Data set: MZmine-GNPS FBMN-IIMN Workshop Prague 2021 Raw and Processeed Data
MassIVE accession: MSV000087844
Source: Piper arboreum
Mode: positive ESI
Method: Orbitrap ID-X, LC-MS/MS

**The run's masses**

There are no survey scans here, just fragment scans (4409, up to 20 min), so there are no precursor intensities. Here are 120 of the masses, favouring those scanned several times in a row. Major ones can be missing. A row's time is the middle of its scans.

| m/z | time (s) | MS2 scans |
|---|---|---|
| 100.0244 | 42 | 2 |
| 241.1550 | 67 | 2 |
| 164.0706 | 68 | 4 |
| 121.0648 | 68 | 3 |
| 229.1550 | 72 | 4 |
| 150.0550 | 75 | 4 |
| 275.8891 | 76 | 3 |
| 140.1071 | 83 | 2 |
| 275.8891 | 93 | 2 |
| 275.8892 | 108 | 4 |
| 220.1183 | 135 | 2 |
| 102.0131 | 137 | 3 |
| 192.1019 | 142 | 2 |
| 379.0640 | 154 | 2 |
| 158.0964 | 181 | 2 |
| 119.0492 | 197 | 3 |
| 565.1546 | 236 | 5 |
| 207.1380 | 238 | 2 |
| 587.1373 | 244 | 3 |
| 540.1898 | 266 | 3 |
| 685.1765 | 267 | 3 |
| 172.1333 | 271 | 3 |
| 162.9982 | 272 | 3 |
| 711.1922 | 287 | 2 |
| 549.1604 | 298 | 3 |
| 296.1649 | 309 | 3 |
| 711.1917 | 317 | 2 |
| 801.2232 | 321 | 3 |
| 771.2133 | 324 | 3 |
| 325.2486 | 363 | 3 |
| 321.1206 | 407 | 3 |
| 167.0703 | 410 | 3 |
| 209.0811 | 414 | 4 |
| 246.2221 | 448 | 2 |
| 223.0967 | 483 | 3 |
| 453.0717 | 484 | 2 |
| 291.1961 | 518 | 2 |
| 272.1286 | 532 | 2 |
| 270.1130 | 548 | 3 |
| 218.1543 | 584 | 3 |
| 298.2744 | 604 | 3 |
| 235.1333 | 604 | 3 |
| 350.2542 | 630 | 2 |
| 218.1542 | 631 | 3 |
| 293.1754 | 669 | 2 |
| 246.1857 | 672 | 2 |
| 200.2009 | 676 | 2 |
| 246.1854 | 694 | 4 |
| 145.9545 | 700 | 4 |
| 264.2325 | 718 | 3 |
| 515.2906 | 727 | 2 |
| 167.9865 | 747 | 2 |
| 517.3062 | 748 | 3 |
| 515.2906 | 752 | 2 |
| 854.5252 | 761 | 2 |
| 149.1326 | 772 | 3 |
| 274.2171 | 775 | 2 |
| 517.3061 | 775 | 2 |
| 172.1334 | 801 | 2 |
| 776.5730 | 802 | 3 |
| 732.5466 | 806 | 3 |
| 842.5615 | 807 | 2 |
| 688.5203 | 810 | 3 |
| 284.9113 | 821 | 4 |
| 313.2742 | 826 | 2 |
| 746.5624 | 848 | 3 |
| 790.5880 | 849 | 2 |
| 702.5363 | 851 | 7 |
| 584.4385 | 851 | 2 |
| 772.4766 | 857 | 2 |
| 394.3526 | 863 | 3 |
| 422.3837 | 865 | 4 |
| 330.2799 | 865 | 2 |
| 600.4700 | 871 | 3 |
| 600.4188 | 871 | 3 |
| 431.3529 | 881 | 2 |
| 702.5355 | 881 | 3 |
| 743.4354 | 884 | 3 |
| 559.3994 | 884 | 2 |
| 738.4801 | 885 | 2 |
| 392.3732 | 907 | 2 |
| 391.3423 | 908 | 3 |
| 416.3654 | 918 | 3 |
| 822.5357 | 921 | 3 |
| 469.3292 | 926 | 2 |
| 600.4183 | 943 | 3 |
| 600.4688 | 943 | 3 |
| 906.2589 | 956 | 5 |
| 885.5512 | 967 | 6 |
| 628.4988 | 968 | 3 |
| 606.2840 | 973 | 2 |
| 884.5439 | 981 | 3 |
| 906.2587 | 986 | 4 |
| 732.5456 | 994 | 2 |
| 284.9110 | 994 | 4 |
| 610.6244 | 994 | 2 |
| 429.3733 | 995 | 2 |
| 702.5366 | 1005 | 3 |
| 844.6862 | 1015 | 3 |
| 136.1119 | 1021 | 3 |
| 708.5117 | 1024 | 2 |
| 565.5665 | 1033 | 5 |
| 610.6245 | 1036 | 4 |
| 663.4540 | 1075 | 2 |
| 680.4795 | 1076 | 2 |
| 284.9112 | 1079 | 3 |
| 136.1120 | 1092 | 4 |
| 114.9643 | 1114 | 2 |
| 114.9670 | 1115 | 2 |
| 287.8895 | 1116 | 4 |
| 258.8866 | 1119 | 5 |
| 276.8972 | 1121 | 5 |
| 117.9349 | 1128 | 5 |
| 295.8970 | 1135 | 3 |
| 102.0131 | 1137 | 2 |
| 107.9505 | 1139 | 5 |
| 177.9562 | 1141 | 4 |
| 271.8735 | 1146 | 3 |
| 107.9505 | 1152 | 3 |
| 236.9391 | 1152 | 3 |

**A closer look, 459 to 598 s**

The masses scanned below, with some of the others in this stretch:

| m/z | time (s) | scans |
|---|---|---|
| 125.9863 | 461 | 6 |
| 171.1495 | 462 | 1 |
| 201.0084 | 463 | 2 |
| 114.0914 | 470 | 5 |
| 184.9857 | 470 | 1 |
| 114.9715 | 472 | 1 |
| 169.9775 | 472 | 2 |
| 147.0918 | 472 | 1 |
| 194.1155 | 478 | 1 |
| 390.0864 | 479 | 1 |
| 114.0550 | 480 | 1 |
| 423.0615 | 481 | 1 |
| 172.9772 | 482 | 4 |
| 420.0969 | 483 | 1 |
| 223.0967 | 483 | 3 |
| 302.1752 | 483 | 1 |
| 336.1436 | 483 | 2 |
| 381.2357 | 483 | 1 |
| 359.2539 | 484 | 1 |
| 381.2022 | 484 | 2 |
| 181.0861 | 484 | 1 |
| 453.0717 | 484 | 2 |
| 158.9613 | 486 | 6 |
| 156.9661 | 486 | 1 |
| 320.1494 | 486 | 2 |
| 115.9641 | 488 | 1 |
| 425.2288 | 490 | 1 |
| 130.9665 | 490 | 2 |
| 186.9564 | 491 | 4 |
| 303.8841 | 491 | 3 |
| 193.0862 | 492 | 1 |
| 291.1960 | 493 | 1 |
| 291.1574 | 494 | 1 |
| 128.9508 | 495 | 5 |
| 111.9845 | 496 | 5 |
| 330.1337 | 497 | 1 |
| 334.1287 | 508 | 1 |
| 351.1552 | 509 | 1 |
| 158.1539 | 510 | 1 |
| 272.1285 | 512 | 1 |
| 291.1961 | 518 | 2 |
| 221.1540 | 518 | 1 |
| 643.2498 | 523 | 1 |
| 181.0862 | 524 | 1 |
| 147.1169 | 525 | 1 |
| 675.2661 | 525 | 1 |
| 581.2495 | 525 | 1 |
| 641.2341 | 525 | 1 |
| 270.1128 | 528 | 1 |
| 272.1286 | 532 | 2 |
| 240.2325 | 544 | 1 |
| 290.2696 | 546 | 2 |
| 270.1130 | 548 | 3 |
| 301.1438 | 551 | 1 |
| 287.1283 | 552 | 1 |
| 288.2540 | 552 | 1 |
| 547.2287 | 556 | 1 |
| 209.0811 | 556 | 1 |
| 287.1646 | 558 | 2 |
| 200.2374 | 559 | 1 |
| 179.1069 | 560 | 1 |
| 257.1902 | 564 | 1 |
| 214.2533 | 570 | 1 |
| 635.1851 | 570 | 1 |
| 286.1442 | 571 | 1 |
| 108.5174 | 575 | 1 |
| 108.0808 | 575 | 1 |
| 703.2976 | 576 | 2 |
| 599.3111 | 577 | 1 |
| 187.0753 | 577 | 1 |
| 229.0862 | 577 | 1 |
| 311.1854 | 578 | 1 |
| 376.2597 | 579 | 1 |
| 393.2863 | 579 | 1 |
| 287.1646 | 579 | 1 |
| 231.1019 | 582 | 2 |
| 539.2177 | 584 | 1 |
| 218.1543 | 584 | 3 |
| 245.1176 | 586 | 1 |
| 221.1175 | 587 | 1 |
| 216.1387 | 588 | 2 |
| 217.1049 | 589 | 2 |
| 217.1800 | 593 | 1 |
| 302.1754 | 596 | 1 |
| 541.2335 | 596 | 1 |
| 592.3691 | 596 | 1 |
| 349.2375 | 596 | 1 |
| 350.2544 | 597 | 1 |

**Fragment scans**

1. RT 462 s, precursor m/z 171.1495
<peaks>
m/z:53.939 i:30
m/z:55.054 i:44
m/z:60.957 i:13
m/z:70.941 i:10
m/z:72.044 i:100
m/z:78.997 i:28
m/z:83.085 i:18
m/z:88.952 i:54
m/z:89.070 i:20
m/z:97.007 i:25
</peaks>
Likely formula C9H18N2O ([M+H]+, ion C9H19N2O+). Estimated probability 0.79.
Structure candidates for C9H18N2O [M+H]+, most likely first: 31% 3-Cyclohexyl-1,1-dimethylurea, CN(C)C(=O)NC1CCCCC1 | 69% other
Assigned peaks: 89.070 C3H9N2O+ loss of C6H10 | 83.085 C6H11+ loss of C3H8N2O | 72.044 C3H6NO+ loss of C6H13N | 55.054 C4H7+

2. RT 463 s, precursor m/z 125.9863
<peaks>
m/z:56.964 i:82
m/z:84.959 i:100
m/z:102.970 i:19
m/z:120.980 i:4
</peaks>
Reads as calcium adduct ion (CaC3H4NO2+). Estimated probability 0.65.

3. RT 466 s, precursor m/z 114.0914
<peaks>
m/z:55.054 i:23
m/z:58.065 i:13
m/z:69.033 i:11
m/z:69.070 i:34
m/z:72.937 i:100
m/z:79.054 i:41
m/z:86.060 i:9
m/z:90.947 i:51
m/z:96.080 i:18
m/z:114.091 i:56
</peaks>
Likely formula C6H11NO ([M+H]+, ion C6H12NO+).

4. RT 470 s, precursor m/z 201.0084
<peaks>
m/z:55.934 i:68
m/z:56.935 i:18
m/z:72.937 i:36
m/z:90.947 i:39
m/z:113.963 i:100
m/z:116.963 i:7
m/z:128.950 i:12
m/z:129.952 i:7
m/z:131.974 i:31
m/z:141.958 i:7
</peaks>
Likely inorganic or metal-containing ion. Estimated probability 0.80.

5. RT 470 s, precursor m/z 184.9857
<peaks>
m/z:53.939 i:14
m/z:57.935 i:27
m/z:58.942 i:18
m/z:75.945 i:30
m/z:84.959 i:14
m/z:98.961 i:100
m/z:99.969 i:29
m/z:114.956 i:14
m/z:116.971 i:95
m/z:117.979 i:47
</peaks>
Likely inorganic or metal-containing ion. This scan alone may not settle the call. Estimated probability 0.78.

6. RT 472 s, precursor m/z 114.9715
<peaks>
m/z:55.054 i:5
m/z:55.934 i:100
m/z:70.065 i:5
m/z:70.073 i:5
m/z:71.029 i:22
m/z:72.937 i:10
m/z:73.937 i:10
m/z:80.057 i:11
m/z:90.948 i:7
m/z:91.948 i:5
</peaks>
Reads as iron adduct ion (FeC2H5NO+). Estimated probability 0.97.

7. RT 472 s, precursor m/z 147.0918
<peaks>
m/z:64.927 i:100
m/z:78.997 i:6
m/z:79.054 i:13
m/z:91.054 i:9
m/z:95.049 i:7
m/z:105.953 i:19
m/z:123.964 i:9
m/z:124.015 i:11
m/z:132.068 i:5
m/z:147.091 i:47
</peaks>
Best ion formula, uncertain: C9H11N2+. The call may need more than this one scan. Much of the strong signal is not assigned to this ion.

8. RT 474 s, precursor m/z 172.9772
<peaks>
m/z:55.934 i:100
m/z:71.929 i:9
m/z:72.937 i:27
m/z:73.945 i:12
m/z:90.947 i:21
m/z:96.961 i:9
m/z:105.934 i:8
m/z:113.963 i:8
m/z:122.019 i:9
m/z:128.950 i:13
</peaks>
Likely inorganic or metal-containing ion. Estimated probability 0.80.

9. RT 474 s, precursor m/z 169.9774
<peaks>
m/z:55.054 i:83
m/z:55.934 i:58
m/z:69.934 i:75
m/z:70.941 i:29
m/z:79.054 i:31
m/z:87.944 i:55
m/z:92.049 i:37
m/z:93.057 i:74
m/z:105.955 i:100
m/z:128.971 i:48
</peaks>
No confident formula. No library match.

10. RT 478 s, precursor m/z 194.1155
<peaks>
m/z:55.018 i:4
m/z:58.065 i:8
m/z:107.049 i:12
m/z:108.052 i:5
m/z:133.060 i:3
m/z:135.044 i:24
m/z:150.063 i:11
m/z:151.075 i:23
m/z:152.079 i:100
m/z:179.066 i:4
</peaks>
Low-mass fragments fit 107.049 C7H7O+, 58.065 C3H8N+. No confident formula. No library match.

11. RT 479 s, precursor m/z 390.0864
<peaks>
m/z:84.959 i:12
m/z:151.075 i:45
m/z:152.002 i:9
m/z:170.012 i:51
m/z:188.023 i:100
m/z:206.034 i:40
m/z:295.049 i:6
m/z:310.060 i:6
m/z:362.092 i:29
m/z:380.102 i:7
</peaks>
Low-mass fragments fit 151.075 C9H11O2+. No confident formula. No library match.

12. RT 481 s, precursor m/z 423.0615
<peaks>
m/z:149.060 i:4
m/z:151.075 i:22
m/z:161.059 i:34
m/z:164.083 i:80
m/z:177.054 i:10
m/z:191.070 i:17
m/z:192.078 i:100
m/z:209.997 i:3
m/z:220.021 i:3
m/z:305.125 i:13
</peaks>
Tentative formulas, best first: C16H15N4O8S+, score 0.18. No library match.

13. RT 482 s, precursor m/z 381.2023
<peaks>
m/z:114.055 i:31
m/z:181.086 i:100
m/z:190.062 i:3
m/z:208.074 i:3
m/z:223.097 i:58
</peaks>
Likely formula C19H28N2O6 ([M+H]+, ion C19H29N2O6+). Estimated probability 0.80.
Structure candidates for C19H28N2O6 [M+H]+, most likely first: 8% CCOC(=O)N1CCN(C(=O)CCc2cc(OC)c(OC)c(OC)c2)CC1 | 4% COc1cc(CCC(=O)N(C)CC(=O)N2CCOCC2)cc(OC)c1OC (in silico) | 88% other
Assigned peaks: 223.097 C12H15O4+ | 181.086 C10H13O3+ | 114.055 C5H8NO2+

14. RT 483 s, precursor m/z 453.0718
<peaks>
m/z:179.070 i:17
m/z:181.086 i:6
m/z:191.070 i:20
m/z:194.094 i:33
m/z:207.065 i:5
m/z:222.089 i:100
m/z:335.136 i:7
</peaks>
Tentative formulas, best first: C17H17N4O9S+, score 0.23. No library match.

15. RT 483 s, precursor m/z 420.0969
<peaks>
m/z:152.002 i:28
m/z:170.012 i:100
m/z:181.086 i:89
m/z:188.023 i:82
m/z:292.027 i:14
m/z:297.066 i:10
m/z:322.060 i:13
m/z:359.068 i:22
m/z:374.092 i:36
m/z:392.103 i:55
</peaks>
No confident formula. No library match.

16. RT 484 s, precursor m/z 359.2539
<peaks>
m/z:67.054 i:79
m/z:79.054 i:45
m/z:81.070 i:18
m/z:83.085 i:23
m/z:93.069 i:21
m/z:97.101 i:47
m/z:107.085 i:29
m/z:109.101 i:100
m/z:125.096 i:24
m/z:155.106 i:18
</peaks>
Tentative formulas, best first: C18H35N2O5+, score 0.73. The first would be C18H34N2O5 as [M+H]+. Assuming C18H35N2O5+: fragments: 155.106 C9H15O2+, 125.096 C8H13O+, 109.101 C8H13+, 107.085 C8H11+, 97.101 C7H13+, 93.069 C7H9+, 83.085 C6H11+, 81.070 C6H9+, 79.054 C6H7+, 67.054 C5H7+. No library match.

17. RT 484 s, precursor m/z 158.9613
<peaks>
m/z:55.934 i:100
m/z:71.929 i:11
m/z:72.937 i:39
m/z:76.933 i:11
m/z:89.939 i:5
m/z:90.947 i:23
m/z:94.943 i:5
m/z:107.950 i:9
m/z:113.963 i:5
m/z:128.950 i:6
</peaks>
Likely salt cluster ion. Estimated probability 0.80.

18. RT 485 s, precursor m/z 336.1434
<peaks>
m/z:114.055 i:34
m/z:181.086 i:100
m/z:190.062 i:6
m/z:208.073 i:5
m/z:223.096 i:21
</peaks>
Likely formula C17H21NO6 ([M+H]+, ion C17H22NO6+). Estimated probability 0.82.
Structure candidates for C17H21NO6 [M+H]+, most likely first: 20% COc1cc(CCC(=O)N2CCC3OC3C2=O)cc(OC)c1OC | 80% other
Assigned peaks: 223.096 C12H15O4+ | 181.086 C10H13O3+ | 114.055 C5H8NO2+

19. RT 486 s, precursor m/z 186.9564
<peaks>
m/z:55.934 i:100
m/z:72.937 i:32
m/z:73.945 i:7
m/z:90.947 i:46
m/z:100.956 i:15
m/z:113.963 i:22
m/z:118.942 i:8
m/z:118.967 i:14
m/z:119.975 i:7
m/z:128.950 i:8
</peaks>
Likely inorganic or metal-containing ion. Estimated probability 0.80.

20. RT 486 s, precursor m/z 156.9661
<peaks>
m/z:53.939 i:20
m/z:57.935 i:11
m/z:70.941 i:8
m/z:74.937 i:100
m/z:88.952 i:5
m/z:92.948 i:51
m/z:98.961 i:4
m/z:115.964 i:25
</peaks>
Likely inorganic or metal-containing ion. Estimated probability 0.80.

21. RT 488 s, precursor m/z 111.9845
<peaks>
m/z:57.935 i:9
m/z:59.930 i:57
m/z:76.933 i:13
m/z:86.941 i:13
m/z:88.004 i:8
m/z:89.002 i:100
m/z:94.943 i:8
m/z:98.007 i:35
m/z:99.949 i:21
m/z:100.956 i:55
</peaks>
Likely inorganic or metal-containing ion. Estimated probability 0.80.

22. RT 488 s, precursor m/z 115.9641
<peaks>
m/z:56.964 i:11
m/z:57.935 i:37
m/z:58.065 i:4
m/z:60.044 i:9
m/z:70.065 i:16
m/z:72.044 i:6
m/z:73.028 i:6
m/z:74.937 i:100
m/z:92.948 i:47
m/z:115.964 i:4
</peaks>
Reads as nickel adduct ion (NiC2H4NO+). Estimated probability 0.86.

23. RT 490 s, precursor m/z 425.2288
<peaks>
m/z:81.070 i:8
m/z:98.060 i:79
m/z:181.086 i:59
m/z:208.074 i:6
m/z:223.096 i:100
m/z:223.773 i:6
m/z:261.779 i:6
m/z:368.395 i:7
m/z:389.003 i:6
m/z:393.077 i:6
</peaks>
Low-mass fragments fit 98.060 C5H8NO+, 81.070 C6H9+. Tentative formulas, best first: C21H33N2O7+, score 0.21. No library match.

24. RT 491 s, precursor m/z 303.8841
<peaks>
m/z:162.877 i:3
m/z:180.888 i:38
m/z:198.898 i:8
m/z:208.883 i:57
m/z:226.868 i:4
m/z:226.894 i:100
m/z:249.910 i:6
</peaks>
Likely inorganic or metal-containing ion. Estimated probability 0.80.

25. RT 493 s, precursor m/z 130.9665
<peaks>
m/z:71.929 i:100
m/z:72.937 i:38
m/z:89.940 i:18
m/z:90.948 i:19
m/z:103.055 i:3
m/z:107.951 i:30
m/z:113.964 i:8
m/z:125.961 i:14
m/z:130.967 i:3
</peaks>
Likely inorganic or metal-containing ion. Estimated probability 0.80.

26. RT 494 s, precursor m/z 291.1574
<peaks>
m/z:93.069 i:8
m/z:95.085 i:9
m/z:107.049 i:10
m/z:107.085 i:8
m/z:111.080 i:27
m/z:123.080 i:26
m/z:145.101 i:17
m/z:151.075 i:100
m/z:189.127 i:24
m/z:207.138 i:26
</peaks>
Low-mass fragments fit 145.101 C11H13+, 123.080 C8H11O+, 111.080 C7H11O+, 107.085 C8H11+, 107.049 C7H7O+, 95.085 C7H11+, 93.069 C7H9+. Tentative formulas, best first: C15H24NaO4+, score 0.08. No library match.

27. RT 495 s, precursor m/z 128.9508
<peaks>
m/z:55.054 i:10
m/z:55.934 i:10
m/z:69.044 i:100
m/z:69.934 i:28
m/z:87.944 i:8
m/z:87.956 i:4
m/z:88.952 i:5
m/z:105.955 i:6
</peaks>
No confident formula. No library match.

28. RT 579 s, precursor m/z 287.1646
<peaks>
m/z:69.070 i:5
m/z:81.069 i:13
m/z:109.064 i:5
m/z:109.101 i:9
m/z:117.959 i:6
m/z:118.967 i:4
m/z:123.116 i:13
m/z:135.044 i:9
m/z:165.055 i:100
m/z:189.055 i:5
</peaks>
The ion is C18H23O3+. Estimated probability 0.93.
Assigned peaks: 189.055 C11H9O3+ loss of C7H14 | 165.055 C9H9O3+ | 135.044 C8H7O2+ | 123.116 C9H15+ | 109.101 C8H13+ | 109.064 C7H9O+ | 81.069 C6H9+ | 69.070 C5H9+

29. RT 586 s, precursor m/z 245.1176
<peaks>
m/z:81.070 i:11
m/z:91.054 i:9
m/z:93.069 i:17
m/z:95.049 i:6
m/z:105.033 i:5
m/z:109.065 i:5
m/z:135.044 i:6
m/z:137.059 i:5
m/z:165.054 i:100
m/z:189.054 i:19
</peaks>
The ion is C15H17O3+. Estimated probability 0.96.
Assigned peaks: 189.054 C11H9O3+ loss of C4H8 | 165.054 C9H9O3+ loss of C6H8 | 137.059 C8H9O2+ | 135.044 C8H7O2+ | 109.065 C7H9O+ | 105.033 C7H5O+ | 95.049 C6H7O+ | 93.069 C7H9+ | 91.054 C7H7+ | 81.070 C6H9+

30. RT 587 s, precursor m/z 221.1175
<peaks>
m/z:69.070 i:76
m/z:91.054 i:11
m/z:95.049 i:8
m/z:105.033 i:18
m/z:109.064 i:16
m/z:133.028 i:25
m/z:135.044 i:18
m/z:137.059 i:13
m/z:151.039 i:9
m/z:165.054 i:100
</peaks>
Likely formula C13H16O3 ([M+H]+, ion C13H17O3+). Estimated probability 0.99. Class: Benzene and substituted derivatives.
Structure candidates for C13H16O3 [M+H]+, most likely first: 48% COC(=O)c1ccc(O)c(CC=C(C)C)c1 | 52% other
Assigned peaks: 165.054 C9H9O3+ loss of C4H8 | 151.039 C8H7O3+ loss of C5H10 | 137.059 C8H9O2+ loss of C5H8O | 135.044 C8H7O2+ loss of C5H10O | 133.028 C8H5O2+ loss of C5H12O | 109.064 C7H9O+ | 105.033 C7H5O+ | 95.049 C6H7O+ | 91.054 C7H7+ | 69.070 C5H9+

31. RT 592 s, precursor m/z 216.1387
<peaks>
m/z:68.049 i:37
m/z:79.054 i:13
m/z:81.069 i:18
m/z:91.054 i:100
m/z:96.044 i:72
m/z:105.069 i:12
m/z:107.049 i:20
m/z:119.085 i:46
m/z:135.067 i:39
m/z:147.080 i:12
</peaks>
Likely formula C14H17NO ([M+H]+, ion C14H18NO+). Estimated probability 0.95.
Structure candidates for C14H17NO [M+H]+, most likely first: 14% CC=CC=CC=CC=CC(=O)N1C=CCC1 (in silico) | 86% other
Assigned peaks: 147.080 C10H11O+ loss of C4H7N | 135.067 C8H9NO+• | 119.085 C9H11+ loss of C5H7NO | 107.049 C7H7O+ | 105.069 C8H9+ | 96.044 C5H6NO+ | 91.054 C7H7+ | 81.069 C6H9+ | 79.054 C6H7+ | 68.049 C4H6N+

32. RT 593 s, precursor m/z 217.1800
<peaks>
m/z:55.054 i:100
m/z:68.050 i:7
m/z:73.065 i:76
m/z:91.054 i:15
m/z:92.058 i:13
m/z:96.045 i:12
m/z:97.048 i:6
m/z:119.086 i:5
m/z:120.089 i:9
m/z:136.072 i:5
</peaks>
The ion is C12H25O3+. Estimated probability 0.98.
Structure candidates for C12H24O3 [M+H]+, most likely first: 10% 2,4,6-tri(propan-2-yl)-1,3,5-trioxane, CC(C)C1OC(C(C)C)OC(C(C)C)O1 | 90% other
Assigned peaks: 119.086 C9H11+ | 91.054 C7H7+ | 73.065 C4H9O+ | 55.054 C4H7+

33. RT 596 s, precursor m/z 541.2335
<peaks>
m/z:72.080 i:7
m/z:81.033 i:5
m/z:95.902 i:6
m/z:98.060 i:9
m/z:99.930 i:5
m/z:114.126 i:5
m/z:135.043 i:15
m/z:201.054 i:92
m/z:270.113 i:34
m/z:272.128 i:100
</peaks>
The ion is C32H33N2O6+. Estimated probability 0.95. Class: Benzodioxoles.
Assigned peaks: 272.128 C16H18NO3+ | 201.054 C12H9O3+ | 135.043 C8H7O2+ | 98.060 C5H8NO+ | 81.033 C5H5O+ | 72.080 C4H10N+

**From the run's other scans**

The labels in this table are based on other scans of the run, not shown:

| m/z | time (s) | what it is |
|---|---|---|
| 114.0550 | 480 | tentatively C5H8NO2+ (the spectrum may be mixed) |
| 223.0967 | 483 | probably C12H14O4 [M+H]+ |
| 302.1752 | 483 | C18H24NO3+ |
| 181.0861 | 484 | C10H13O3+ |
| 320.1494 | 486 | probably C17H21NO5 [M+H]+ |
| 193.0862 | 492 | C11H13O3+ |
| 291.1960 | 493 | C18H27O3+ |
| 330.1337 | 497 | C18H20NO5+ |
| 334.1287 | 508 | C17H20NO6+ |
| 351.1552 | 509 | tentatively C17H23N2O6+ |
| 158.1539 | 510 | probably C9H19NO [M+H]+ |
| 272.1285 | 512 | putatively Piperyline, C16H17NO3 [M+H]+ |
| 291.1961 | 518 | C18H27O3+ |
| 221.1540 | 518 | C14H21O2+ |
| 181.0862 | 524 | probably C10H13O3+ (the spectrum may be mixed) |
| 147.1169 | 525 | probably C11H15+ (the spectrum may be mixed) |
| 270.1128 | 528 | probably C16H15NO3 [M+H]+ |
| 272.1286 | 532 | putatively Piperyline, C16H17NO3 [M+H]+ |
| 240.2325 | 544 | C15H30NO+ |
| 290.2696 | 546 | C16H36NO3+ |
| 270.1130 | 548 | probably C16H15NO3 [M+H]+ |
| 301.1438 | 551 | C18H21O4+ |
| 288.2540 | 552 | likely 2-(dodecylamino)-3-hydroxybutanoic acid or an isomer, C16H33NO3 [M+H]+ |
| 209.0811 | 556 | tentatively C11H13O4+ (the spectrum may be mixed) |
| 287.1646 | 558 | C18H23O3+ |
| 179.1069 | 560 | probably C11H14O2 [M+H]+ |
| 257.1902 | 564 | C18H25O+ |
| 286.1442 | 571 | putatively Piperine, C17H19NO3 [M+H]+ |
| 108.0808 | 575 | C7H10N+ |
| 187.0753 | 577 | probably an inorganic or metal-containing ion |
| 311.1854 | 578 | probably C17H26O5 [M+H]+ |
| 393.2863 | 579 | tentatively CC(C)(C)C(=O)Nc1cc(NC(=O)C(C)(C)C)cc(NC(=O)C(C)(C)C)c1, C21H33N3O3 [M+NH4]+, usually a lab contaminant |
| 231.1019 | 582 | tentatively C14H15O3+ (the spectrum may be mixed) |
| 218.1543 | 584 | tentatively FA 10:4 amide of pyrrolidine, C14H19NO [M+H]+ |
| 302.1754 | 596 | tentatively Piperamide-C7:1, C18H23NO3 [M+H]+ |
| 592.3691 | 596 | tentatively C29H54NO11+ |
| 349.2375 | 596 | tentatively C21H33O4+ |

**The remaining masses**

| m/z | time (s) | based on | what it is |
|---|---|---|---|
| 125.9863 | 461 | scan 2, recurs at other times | probably a calcium adduct ion (perhaps background, or a peak's tail) |
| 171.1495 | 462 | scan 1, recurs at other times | probably C9H18N2O [M+H]+ (perhaps background, or a peak's tail) |
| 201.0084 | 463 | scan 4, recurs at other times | probably an inorganic or metal-containing ion (perhaps background, or a peak's tail) |
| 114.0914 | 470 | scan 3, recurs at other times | probably C6H11NO [M+H]+ (perhaps background, or a peak's tail) |
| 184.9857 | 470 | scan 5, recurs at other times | probably an inorganic or metal-containing ion (perhaps background, or a peak's tail) |
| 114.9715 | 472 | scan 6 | probably an iron adduct ion |
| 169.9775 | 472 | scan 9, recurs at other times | unassigned (perhaps background, or a peak's tail) |
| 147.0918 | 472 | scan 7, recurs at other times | tentatively C9H11N2+ (the spectrum may be mixed) (perhaps background, or a peak's tail) |
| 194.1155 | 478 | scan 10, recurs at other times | unassigned (perhaps background, or a peak's tail) |
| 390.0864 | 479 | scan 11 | unassigned |
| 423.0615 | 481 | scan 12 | unassigned |
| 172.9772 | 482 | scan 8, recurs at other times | probably an inorganic or metal-containing ion (perhaps background, or a peak's tail) |
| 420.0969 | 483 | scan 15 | unassigned |
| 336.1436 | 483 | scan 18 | probably C17H21NO6 [M+H]+ |
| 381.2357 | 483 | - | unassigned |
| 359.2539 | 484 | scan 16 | unassigned |
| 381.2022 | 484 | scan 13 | probably C19H28N2O6 [M+H]+ |
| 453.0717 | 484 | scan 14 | unassigned |
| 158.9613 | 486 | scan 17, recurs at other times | probably a salt cluster ion (perhaps background, or a peak's tail) |
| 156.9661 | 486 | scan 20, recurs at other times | probably an inorganic or metal-containing ion (perhaps background, or a peak's tail) |
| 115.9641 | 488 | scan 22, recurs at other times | probably a nickel adduct ion (perhaps background, or a peak's tail) |
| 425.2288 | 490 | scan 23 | unassigned |
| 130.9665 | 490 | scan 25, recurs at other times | probably an inorganic or metal-containing ion (perhaps background, or a peak's tail) |
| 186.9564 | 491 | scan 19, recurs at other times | probably an inorganic or metal-containing ion (perhaps background, or a peak's tail) |
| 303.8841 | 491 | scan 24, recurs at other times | probably an inorganic or metal-containing ion (perhaps background, or a peak's tail) |
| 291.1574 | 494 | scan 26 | unassigned |
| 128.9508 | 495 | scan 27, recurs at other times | unassigned (perhaps background, or a peak's tail) |
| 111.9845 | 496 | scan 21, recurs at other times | probably an inorganic or metal-containing ion (perhaps background, or a peak's tail) |
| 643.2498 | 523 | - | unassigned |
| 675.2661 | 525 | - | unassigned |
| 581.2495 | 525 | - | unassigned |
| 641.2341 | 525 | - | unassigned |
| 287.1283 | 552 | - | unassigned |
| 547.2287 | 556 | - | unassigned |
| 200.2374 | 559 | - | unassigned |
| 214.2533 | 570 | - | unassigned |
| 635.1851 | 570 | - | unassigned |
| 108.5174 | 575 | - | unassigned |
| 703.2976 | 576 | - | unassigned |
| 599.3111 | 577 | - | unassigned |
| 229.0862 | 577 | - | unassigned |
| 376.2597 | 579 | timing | probably [M+H]+ of the molecule that gives 393.2863 (C21H33N3O3), usually a lab contaminant |
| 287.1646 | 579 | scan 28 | C18H23O3+ |
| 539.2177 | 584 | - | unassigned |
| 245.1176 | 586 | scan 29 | C15H17O3+ |
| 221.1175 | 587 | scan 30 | probably C13H16O3 [M+H]+ |
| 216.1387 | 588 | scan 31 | probably C14H17NO [M+H]+ |
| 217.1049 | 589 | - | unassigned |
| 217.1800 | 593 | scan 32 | C12H25O3+ |
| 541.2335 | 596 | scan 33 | C32H33N2O6+ |
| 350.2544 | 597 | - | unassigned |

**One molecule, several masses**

- At 579 s, 2 masses probably come from one molecule, tentatively CC(C)(C)C(=O)Nc1cc(NC(=O)C(C)(C)C)cc(NC(=O)C(C)(C)C)c1 (C21H33N3O3), usually a lab contaminant: 393.2863 [M+NH4]+ and 376.2597 [M+H]+.